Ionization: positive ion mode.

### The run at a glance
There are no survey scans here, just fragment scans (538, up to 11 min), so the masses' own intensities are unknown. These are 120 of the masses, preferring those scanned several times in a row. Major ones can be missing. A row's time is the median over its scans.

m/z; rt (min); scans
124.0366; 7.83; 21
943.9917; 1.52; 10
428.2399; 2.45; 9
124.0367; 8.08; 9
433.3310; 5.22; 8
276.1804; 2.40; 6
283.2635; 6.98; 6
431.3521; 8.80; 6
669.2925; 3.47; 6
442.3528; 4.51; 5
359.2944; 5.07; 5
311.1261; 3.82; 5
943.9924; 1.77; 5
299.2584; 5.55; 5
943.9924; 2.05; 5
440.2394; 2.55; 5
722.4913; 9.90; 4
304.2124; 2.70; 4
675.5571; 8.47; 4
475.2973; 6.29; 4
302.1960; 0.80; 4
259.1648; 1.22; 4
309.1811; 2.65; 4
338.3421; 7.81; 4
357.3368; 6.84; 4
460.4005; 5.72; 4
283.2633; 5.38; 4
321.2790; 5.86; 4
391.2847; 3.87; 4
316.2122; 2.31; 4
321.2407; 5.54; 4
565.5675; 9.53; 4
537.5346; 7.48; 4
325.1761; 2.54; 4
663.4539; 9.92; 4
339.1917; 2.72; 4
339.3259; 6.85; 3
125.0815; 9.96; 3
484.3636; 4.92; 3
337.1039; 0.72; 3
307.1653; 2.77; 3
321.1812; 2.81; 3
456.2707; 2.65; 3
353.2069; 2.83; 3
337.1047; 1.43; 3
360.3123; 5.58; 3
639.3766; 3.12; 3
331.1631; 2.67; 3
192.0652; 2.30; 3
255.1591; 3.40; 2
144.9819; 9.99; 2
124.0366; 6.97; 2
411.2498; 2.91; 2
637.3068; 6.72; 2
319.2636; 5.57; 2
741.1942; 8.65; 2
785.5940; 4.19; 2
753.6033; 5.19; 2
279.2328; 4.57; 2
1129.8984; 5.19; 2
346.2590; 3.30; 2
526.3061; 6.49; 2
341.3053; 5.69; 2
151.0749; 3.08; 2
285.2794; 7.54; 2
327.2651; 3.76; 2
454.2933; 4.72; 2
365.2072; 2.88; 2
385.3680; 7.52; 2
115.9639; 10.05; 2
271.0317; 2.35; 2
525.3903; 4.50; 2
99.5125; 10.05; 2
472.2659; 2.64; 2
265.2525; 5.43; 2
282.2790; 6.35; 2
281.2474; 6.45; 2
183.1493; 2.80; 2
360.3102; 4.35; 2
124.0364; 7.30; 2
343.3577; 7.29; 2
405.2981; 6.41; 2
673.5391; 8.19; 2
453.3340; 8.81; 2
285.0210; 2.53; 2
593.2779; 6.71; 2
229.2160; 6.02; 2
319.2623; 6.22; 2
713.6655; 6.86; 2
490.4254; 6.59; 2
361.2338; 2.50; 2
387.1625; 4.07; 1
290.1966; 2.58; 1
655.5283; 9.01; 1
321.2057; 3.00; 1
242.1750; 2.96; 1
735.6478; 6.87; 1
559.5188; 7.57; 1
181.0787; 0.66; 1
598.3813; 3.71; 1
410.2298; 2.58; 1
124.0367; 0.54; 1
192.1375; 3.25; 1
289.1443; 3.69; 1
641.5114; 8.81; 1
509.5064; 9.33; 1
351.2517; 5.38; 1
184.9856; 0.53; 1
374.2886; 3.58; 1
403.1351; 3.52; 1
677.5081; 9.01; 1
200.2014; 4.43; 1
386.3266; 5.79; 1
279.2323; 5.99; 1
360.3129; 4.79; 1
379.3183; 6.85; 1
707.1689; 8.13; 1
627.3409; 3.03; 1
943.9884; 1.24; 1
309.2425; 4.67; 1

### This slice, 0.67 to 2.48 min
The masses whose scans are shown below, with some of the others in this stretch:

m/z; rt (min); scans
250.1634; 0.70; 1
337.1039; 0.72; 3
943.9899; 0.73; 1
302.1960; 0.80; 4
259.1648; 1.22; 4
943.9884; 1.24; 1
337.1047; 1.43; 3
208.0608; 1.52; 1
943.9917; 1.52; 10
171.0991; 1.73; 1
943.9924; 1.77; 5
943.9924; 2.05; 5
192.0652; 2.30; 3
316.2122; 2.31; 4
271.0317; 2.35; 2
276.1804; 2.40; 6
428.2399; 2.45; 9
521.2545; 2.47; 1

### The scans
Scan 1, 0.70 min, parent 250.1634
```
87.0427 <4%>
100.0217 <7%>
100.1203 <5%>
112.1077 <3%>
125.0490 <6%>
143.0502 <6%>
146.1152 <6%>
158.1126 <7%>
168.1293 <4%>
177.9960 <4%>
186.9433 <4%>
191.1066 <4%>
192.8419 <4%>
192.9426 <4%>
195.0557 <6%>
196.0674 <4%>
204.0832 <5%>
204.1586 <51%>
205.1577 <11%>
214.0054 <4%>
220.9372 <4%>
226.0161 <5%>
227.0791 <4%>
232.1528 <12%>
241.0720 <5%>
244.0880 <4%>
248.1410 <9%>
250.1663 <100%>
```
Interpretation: Composition C11H24NO5+; not identified further. A better scan would help confirm this.

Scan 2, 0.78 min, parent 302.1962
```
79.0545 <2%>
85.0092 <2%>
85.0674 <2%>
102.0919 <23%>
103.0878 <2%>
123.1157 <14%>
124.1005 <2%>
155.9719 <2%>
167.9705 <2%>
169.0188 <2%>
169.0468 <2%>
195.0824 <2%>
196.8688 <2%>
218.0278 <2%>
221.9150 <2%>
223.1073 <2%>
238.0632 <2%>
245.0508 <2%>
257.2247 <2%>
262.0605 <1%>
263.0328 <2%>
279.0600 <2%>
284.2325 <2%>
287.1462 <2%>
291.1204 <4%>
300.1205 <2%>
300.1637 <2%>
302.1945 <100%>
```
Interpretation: Tentative composition C15H28NO5+.
Candidates for C15H27NO5 [M+H]+, with the chance of each: 0.09 CC1(C)CC(OC(=O)CCC(=O)O)CC(C)(C)N1CCO | 0.05 CCON1C(C)(C)CC(OC(=O)CCC(=O)O)CC1(C)C | 0.05 CC(CC=O)CN(C(=O)OC(C)(C)C)C(=O)OC(C)(C)C | 0.81 something else
Fragment ions: 79.0545 C6H7+ | 102.0919 C5H12NO+ | 123.1157 C9H15+ | 302.1945 precursor

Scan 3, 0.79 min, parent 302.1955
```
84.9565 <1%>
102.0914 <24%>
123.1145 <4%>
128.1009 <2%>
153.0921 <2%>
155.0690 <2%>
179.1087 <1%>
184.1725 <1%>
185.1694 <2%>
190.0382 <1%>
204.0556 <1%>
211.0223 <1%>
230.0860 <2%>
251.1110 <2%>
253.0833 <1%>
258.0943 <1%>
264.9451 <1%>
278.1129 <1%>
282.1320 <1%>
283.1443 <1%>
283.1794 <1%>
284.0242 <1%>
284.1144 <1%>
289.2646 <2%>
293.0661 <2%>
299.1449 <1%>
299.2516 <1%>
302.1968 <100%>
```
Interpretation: Tentative composition C15H28NO5+.
Fragment ions: 102.0914 C5H12NO+ | 155.0690 C8H11O3+ | 302.1968 precursor

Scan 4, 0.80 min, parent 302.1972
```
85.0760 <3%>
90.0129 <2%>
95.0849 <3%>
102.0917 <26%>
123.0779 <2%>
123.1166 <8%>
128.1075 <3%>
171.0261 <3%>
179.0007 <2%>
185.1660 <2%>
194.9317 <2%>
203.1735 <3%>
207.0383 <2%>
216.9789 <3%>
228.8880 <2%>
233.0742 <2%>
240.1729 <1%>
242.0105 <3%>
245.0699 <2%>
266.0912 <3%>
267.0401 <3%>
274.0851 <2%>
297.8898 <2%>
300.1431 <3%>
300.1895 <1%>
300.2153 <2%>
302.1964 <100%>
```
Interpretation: [M+H]+ of C15H27NO5; best candidate, uncertain: CC1(C)CC(OC(=O)CCC(=O)O)CC(C)(C)N1CCO. A better scan would help confirm this.
Candidates for C15H27NO5 [M+H]+, with the chance of each: 0.56 CC1(C)CC(OC(=O)CCC(=O)O)CC(C)(C)N1CCO | 0.04 CC1(C)CC(O)CC(C)(C)N1CCOC(=O)CCC(=O)O | 0.03 CCON1C(C)(C)CC(OC(=O)CCC(=O)O)CC1(C)C | 0.03 CC(O)N1C(C)(C)CC(OC(=O)CCC(=O)O)CC1(C)C | 0.34 something else
Fragment ions: 95.0849 C7H11+ | 102.0917 C5H12NO+ | 123.1166 C9H15+ | 128.1075 C7H14NO+ | 302.1964 precursor

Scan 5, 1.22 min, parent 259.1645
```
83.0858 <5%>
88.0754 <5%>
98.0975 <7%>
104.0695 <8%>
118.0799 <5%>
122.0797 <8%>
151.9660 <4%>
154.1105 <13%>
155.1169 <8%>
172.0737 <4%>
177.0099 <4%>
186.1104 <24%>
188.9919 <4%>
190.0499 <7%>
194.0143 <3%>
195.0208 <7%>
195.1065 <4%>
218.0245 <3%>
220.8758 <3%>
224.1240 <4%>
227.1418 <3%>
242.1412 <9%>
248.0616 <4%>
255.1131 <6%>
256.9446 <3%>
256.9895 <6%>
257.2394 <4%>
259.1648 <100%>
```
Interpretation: Small ions: 104.0695 C4H10NO2+, 88.0754 C4H10NO+, 83.0858 C6H11+. No formula scored well. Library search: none.

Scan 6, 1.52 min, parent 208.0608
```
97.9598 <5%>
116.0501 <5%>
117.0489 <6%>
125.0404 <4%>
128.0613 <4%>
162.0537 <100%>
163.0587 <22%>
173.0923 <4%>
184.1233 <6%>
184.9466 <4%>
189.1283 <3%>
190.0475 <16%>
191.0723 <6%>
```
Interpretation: Likely formula C10H9NO4 ([M+H]+, ion C10H10NO4+). A better scan would help confirm this.
Fragment ions: 116.0501 C8H6N+ | 162.0537 C9H8NO2+

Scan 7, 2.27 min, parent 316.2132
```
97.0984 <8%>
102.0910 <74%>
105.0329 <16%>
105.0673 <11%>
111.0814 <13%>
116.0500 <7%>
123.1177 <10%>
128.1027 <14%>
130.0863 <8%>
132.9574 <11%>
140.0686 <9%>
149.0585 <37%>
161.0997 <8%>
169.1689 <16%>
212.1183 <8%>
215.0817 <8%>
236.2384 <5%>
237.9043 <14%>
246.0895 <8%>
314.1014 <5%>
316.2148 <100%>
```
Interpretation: Small ions: 169.1689 C10H21N2+, 123.1177 C9H15+, 116.0500 C8H6N+, 111.0814 C7H11O+. No formula scored well. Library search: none.

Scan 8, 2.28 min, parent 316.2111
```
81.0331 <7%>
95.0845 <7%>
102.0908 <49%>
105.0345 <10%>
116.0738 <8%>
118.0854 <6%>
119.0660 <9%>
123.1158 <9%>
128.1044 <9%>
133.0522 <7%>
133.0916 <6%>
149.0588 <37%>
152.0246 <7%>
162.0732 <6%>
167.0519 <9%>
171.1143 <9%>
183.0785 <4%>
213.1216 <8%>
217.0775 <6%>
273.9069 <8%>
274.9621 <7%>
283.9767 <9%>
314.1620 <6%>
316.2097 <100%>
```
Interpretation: Likely formula C16H29NO5 ([M+H]+, ion C16H30NO5+). A better scan would help confirm this.
Candidates for C16H29NO5 [M+H]+, with the chance of each: 0.08 COC(=O)CCC(=O)OCCN1C(C)(C)CC(O)CC1(C)C | 0.03 CC1(C)CC(OC(=O)CCCC(=O)O)CC(C)(C)N1CCO (in silico) | 0.03 COC(=O)CCC(=O)OC1CC(C)(C)N(CCO)C(C)(C)C1 (in silico) | 0.86 something else
Fragment ions: 81.0331 C5H5O+ | 95.0845 C7H11+ | 102.0908 C5H12NO+ | 105.0345 C7H5O+ | 118.0854 C5H12NO2+ | 123.1158 C9H15+ | 133.0522 C8H7NO+• | 149.0588 C9H9O2+ | 316.2097 precursor

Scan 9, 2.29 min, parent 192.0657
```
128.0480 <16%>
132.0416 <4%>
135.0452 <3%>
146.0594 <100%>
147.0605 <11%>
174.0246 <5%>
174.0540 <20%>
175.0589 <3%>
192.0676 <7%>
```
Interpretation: [M+H]+ of C10H9NO3; best candidate, uncertain: (2-oxo-2,3-dihydro-1H-indol-3-yl)acetic acid, O=C(O)CC1C(O)=Nc2ccccc21. A better scan would help confirm this.
Candidates for C10H9NO3 [M+H]+, with the chance of each: 0.57 (2-oxo-2,3-dihydro-1H-indol-3-yl)acetic acid, O=C(O)CC1C(O)=Nc2ccccc21 | 0.04 5-hydroxyindole-3-acetic acid, O=C(O)Cc1c[nH]c2ccc(O)cc12 | 0.39 something else
Fragment ions: 146.0594 C9H8NO+ | 174.0540 C10H8NO2+

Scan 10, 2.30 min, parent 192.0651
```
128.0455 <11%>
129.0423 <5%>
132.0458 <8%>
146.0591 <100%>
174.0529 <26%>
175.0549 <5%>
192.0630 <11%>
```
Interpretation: [M+H]+ of C10H9NO3; best candidate, uncertain: (2-oxo-2,3-dihydro-1H-indol-3-yl)acetic acid, O=C(O)CC1C(O)=Nc2ccccc21. A better scan would help confirm this.
Candidates for C10H9NO3 [M+H]+, with the chance of each: 0.57 (2-oxo-2,3-dihydro-1H-indol-3-yl)acetic acid, O=C(O)CC1C(O)=Nc2ccccc21 | 0.04 5-hydroxyindole-3-acetic acid, O=C(O)Cc1c[nH]c2ccc(O)cc12 | 0.39 something else
Fragment ions: 146.0591 C9H8NO+ | 192.0630 precursor

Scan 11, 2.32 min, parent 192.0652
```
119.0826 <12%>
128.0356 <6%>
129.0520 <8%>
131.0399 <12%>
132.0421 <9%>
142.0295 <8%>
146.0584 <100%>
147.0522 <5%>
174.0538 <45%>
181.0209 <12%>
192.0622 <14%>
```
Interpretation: Composition C10H10NO3+; not identified further. A better scan would help confirm this.

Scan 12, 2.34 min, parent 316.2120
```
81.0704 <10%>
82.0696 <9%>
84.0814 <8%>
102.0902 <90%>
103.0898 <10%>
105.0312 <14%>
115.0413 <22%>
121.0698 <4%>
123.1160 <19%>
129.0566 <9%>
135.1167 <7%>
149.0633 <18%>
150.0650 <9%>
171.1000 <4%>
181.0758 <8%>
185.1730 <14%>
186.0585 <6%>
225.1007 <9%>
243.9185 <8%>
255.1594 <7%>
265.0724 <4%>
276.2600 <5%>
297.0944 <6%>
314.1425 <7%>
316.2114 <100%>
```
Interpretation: Likely formula C16H29NO5 ([M+H]+, ion C16H30NO5+). Class: Fatty Acyls. A better scan would help confirm this.
Candidates for C16H29NO5 [M+H]+, with the chance of each: 0.09 COC(=O)CCC(=O)OCCN1C(C)(C)CC(O)CC1(C)C | 0.03 CC1(C)CC(OC(=O)CCCC(=O)O)CC(C)(C)N1CCO (in silico) | 0.03 COC(=O)CCC(=O)OC1CC(C)(C)N(CCO)C(C)(C)C1 (in silico) | 0.85 something else
Fragment ions: 81.0704 C6H9+ | 84.0814 C5H10N+ | 102.0902 C5H12NO+ | 115.0413 C8H5N+• | 123.1160 C9H15+ | 135.1167 C10H15+ | 255.1594 C14H23O4+ | 316.2114 precursor

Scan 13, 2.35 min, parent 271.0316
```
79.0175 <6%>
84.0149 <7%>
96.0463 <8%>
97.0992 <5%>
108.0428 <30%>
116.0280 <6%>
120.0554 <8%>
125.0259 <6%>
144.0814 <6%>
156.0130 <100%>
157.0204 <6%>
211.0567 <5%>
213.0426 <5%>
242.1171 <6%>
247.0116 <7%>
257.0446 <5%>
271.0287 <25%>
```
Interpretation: [M+H]+ of C9H10N4O2S2, probably sulfamethizole, Cc1nnc(NS(=O)(=O)c2ccc(N)cc2)s1.

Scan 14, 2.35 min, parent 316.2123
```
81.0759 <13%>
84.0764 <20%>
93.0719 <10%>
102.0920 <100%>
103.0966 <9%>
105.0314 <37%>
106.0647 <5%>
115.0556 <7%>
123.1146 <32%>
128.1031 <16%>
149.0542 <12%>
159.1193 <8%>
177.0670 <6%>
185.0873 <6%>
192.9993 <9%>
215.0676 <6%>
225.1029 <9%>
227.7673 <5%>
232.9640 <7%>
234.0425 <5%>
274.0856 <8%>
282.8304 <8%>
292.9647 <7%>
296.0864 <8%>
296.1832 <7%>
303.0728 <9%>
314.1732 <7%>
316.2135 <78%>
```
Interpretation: Composition C16H30NO5+; not identified further. A better scan would help confirm this.

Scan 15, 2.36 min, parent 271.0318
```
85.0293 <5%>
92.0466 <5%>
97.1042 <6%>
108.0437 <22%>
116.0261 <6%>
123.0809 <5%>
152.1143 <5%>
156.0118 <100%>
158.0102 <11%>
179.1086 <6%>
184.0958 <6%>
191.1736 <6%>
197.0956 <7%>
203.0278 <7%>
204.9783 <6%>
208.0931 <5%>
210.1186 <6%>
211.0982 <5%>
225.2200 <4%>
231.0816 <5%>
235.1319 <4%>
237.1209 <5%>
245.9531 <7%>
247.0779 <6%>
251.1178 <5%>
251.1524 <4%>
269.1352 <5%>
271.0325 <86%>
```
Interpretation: Best structure, with high confidence: sulfamethizole, Cc1nnc(NS(=O)(=O)c2ccc(N)cc2)s1 (C9H10N4O2S2, [M+H]+). Class: Benzene and substituted derivatives.
Candidates for C9H10N4O2S2 [M+H]+, with the chance of each: 1.00 sulfamethizole, Cc1nnc(NS(=O)(=O)c2ccc(N)cc2)s1 | 0.00 something else
Fragment ions: 85.0293 C4H5O2+ | 108.0437 C6H6NO+ | 156.0118 C6H6NO2S+ from *S(=O)(=O)c1ccc(N)cc1 | 158.0102 C6H8NS2+ | 271.0325 precursor

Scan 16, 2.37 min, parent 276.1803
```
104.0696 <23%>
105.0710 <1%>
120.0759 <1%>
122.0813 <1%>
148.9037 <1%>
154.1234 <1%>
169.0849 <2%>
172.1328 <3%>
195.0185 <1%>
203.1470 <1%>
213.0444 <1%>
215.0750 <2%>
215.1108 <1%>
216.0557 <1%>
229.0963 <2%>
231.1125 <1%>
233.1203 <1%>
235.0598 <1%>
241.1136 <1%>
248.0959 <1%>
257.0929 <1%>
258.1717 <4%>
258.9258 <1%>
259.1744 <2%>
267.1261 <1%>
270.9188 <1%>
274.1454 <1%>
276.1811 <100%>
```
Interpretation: Tentative composition C13H26NO5+.
Candidates for C13H25NO5 [M+H]+, with the chance of each: 0.07 CC(C)(C)C(=O)CCCC(=O)NC(CO)(CO)CO | 0.05 O=C(O)CCCNC(=O)CC(O)CCCCCCO (in silico) | 0.88 something else
Fragment ions: 104.0696 C4H10NO2+ | 154.1234 C9H16NO+ | 172.1328 C9H18NO2+ | 276.1811 precursor

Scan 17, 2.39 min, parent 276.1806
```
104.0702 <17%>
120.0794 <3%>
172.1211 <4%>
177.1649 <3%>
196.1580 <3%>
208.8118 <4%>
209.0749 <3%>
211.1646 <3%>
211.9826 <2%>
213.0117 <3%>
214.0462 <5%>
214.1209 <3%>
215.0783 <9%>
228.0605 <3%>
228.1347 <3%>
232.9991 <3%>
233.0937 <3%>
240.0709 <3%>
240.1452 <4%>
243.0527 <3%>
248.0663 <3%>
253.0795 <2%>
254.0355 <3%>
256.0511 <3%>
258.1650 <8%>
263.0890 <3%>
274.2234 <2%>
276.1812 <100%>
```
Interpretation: Tentative composition C13H26NO5+.

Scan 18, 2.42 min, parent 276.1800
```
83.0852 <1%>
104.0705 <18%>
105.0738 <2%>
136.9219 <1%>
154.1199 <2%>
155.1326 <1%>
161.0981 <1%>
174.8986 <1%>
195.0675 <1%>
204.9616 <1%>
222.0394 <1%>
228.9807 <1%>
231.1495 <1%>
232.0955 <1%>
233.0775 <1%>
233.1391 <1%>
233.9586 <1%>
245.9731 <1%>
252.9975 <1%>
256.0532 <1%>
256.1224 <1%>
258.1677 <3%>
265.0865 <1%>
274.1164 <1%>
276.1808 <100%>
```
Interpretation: Tentative composition C13H26NO5+. A better scan would help confirm this.
Fragment ions: 83.0852 C6H11+ | 104.0705 C4H10NO2+ | 276.1808 precursor

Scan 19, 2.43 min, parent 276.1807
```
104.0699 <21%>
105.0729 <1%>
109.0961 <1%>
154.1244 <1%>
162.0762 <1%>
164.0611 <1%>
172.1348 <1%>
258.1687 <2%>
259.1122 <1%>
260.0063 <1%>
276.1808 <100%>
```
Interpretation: Tentative composition C13H26NO5+. A better scan would help confirm this.
Fragment ions: 104.0699 C4H10NO2+ | 258.1687 C13H24NO4+ | 276.1808 precursor

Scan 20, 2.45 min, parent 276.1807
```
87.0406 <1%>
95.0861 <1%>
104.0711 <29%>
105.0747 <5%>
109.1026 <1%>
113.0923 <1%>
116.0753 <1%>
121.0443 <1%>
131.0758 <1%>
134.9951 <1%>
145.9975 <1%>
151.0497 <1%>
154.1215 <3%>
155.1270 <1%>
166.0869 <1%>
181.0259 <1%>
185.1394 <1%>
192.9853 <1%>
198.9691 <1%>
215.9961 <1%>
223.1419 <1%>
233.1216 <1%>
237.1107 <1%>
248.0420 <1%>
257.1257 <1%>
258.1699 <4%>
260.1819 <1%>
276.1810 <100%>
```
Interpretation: Tentative composition C13H26NO5+.
Fragment ions: 104.0711 C4H10NO2+ | 154.1215 C9H16NO+ | 258.1699 C13H24NO4+ | 276.1810 precursor

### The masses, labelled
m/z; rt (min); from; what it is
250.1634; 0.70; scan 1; probably C11H24NO5+
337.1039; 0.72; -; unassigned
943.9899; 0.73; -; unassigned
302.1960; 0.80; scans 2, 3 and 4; tentatively CC1(C)CC(OC(=O)CCC(=O)O)CC(C)(C)N1CCO, C15H27NO5 [M+H]+, usually a lab contaminant
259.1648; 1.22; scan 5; unassigned
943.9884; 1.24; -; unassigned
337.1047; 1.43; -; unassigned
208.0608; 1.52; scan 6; probably C10H9NO4 [M+H]+
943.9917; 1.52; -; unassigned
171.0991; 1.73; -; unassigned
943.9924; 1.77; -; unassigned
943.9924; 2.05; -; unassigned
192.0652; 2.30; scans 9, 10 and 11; tentatively (2-oxo-2,3-dihydro-1H-indol-3-yl)acetic acid, C10H9NO3 [M+H]+
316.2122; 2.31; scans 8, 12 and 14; probably C16H29NO5 [M+H]+
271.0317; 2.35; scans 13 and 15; likely sulfamethizole, C9H10N4O2S2 [M+H]+, often an added standard
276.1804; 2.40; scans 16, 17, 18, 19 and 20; tentatively C13H26NO5+
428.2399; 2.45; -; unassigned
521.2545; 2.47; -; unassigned